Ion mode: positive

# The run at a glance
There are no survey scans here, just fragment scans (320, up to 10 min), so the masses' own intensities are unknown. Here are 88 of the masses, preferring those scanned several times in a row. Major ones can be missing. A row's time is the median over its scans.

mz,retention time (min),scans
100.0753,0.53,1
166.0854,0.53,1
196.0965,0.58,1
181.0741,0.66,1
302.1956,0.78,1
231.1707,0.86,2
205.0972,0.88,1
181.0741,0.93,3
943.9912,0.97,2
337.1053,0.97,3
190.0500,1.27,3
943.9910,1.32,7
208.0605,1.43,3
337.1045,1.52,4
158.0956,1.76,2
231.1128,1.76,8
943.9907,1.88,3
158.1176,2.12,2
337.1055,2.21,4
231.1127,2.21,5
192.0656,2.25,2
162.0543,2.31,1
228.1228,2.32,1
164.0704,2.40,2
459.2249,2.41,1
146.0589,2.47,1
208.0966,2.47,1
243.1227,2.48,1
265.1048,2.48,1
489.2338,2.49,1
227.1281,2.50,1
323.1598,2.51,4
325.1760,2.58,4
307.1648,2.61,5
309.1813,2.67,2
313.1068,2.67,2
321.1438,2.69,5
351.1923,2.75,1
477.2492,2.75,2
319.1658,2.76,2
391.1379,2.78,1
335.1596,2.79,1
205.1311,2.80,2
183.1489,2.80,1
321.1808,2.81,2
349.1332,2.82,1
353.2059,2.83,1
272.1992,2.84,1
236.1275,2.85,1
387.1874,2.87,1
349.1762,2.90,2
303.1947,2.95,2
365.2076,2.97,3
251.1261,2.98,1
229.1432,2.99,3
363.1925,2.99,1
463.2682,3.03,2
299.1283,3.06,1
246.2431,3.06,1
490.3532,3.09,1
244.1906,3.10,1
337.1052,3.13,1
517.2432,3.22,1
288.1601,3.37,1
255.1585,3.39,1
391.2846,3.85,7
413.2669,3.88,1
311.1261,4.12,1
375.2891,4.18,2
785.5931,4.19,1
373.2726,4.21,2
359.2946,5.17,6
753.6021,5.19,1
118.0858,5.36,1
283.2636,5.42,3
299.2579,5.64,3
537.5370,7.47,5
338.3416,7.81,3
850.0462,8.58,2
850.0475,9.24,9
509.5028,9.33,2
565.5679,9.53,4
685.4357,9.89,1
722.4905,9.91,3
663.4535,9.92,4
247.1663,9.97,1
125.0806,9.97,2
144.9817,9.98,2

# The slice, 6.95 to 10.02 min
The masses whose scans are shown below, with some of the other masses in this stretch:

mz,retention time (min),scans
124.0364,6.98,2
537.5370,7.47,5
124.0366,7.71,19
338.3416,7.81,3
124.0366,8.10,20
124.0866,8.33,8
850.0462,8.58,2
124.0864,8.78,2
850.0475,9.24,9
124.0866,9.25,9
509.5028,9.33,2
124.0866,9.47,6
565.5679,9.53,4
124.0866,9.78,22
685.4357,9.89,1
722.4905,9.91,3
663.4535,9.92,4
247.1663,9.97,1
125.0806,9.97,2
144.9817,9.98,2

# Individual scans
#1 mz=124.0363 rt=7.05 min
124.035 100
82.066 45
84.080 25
Ion formula probably C4H7NNaO2+. A better scan would help confirm this.

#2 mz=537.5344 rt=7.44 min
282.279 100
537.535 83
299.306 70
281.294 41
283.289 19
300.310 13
[M+H]+ of C34H68N2O2; a weak lead is N-[2-(hexadecanoylamino)ethyl]hexadecanamide, CCCCCCCCCCCCCCCC(=O)NCCNC(=O)CCCCCCCCCCCCCCC or something close to it. Likely class: Fatty Acyls.
Fragment ions:
- 537.535: precursor
- 299.306: C18H39N2O+
- 282.279: C18H36NO+
- 281.294: C18H37N2+

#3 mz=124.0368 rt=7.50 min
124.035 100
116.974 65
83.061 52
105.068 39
Ion formula probably C4H7NNaO2+. A better scan would help confirm this.

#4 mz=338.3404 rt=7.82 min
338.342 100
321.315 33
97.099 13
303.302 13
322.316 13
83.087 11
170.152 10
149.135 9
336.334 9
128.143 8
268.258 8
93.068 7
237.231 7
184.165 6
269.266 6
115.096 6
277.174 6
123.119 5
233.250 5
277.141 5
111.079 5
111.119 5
Probably FA 22:1 amide, C22H43NO, as [M+H]+.

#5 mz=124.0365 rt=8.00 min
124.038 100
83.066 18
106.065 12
Ion formula probably C4H7NNaO2+. A better scan would help confirm this.

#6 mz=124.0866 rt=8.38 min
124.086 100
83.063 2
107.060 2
The ion is C6H10N3+. A better scan would help confirm this.

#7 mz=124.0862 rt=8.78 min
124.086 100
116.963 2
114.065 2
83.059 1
The ion is C6H10N3+. A better scan would help confirm this.

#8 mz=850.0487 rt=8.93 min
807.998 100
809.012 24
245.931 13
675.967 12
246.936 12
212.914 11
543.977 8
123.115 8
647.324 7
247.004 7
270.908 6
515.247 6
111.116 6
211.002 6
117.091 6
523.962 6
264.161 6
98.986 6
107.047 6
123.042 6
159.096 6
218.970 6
Neutral losses: C3H6 to 807.998. Low-mass fragments fit 111.116 C8H15+. Formula: undetermined. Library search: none.

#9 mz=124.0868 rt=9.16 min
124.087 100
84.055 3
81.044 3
C6H10N3+; most likely C6H9N3 as [M+H]+. No structure assigned. A better scan would help confirm this.
Chance of each structure for C6H9N3 [M+H]+:
- 3,3'-Iminobispropanenitrile, N#CCCNCCC#N (25%)
- 1-prop-1-en-2-ylimidazol-2-amine, C=C(C)n1ccnc1N (4%)
- 5-methyl-1-prop-1-en-2-yl-1,2,4-triazole, C=C(C)n1ncnc1C (3%)
- not listed (68%)
Fragment ions:
- 124.087: precursor
- 84.055: C3H6N3+
- 81.044: C4H5N2+

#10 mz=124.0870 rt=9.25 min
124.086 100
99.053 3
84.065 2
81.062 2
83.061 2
The ion is C6H10N3+.

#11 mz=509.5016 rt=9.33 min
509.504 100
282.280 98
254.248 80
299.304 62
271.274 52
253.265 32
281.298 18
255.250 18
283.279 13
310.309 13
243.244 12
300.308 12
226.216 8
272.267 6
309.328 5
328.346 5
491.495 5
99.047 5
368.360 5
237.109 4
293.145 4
C32H65N2O2+; most likely C32H64N2O2 as [M+H]+. No structure assigned. Likely class: Fatty Acyls.
Chance of each structure for C32H64N2O2 [M+H]+:
- N-[2-(tetradecanoylamino)ethyl]hexadecanamide, CCCCCCCCCCCCCCCC(=O)NCCNC(=O)CCCCCCCCCCCCC (50%)
- not listed (50%)
Fragment ions:
- 509.504: precursor
- 491.495: C32H63N2O+
- 310.309: C20H40NO+
- 309.328: C20H41N2+
- 299.304: C18H39N2O+
- 282.280: C18H36NO+
- 271.274: C16H35N2O+
- 254.248: C16H32NO+
- 253.265: C16H33N2+
- 243.244: C14H31N2O+
- 226.216: C14H28NO+

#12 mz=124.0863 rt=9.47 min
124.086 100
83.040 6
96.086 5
Ion formula probably C6H10N3+. A better scan would help confirm this.

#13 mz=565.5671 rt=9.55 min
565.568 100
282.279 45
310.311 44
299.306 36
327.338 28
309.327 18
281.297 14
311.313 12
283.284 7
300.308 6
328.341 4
Likely N-[2-(hexadecanoylamino)ethyl]octadecanamide, CCCCCCCCCCCCCCCCCC(=O)NCCNC(=O)CCCCCCCCCCCCCCC or a close isomer (C36H72N2O2, [M+H]+). Likely class: Fatty Acyls.
Fragment ions:
- 565.568: precursor
- 327.338: C20H43N2O+
- 310.311: C20H40NO+
- 309.327: C20H41N2+
- 299.306: C18H39N2O+
- 282.279: C18H36NO+
- 281.297: C18H37N2+

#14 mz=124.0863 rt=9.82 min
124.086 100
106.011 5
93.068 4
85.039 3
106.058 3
The ion is C6H10N3+. A better scan would help confirm this.

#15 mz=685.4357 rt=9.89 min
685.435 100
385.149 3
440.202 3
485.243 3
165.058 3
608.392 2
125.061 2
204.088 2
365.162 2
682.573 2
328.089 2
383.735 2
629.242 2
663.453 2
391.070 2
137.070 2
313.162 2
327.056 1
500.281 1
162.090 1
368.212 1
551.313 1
The ion is C42H63NaO4P+. This ion alone may not settle the call.

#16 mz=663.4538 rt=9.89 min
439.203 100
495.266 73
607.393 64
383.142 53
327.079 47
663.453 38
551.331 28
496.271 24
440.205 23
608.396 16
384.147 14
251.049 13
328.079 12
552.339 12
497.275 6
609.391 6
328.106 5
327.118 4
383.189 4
[M+H]+ of C42H63O4P. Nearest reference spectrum Tris(2,4-di-tert-butylphenyl)phosphate, CC(C)(C)c1ccc(OP(=O)(Oc2ccc(C(C)(C)C)cc2C(C)(C)C)Oc2ccc(C(C)(C)C)cc2C(C)(C)C)c(C(C)(C)C)c1; the fit is partial, so an isomer is as likely. Compound class: Organic acids and derivatives > Organic phosphoric acids and derivatives.
Fragment ions:
- 663.453: precursor
- 607.393: C38H56O4P+
- 551.331: C34H48O4P+
- 495.266: C30H40O4P+
- 439.203: C26H32O4P+
- 383.142: C22H24O4P+

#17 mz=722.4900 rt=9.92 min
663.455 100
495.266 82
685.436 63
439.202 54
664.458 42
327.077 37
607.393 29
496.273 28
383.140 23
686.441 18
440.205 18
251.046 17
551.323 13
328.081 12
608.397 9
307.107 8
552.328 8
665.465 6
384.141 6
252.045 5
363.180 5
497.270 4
Ion formula probably C44H69NO5P+.
Fragment ions:
- 665.465: C42H66O4P+
- 663.455: C42H64O4P+
- 496.273: C30H41O4P+•
- 495.266: C30H40O4P+
- 439.202: C26H32O4P+
- 327.077: C18H16O4P+
- 307.107: C16H20O4P+
- 251.046: C12H12O4P+

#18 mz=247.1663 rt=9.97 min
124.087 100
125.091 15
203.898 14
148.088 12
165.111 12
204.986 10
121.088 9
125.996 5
Ion formula probably C12H19N6+. A better scan would help confirm this.
Fragment ions:
- 124.087: C6H10N3+

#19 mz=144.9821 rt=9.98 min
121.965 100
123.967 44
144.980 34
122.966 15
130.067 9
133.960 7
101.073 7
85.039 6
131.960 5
Likely inorganic or metal-containing ion.

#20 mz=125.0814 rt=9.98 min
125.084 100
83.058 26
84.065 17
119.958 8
Ion formula probably C5H9N4+. A better scan would help confirm this.

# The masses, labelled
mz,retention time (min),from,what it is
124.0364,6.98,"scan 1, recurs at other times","tentatively C4H7NNaO2+ (perhaps background, or a peak's tail)"
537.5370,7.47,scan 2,"tentatively N-[2-(hexadecanoylamino)ethyl]hexadecanamide or an isomer, C34H68N2O2 [M+H]+, usually a lab contaminant"
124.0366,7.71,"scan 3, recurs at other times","tentatively C4H7NNaO2+ (perhaps background, or a peak's tail)"
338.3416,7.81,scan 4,"likely FA 22:1 amide, C22H43NO [M+H]+, usually a lab contaminant"
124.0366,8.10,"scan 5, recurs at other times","tentatively C4H7NNaO2+ (perhaps background, or a peak's tail)"
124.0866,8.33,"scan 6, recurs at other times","probably C6H10N3+ (perhaps background, or a peak's tail)"
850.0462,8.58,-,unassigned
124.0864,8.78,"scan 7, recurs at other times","probably C6H10N3+ (perhaps background, or a peak's tail)"
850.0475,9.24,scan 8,unassigned
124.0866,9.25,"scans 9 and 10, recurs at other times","probably C6H9N3 [M+H]+ (perhaps background, or a peak's tail)"
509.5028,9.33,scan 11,probably C32H64N2O2 [M+H]+
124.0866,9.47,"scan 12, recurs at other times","tentatively C6H10N3+ (perhaps background, or a peak's tail)"
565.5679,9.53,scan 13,"likely N-[2-(hexadecanoylamino)ethyl]octadecanamide or an isomer, C36H72N2O2 [M+H]+, usually a lab contaminant"
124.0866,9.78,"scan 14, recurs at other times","probably C6H10N3+ (perhaps background, or a peak's tail)"
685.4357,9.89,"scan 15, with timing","probably [M+Na]+ of the molecule that gives 663.4535 (tentatively Tris(2,4-di-tert-butylphenyl)phosphate or an isomer), usually a lab contaminant"
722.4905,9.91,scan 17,tentatively C44H69NO5P+
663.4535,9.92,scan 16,"tentatively Tris(2,4-di-tert-butylphenyl)phosphate or an isomer, C42H63O4P [M+H]+, usually a lab contaminant"
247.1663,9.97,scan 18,tentatively C12H19N6+
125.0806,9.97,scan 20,tentatively C5H9N4+
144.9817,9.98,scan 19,probably an inorganic or metal-containing ion

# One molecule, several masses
- At 9.92 min, 2 masses probably come from one molecule, tentatively Tris(2,4-di-tert-butylphenyl)phosphate or an isomer (C42H63O4P), usually a lab contaminant: 663.4535 [M+H]+ and 685.4357 [M+Na]+.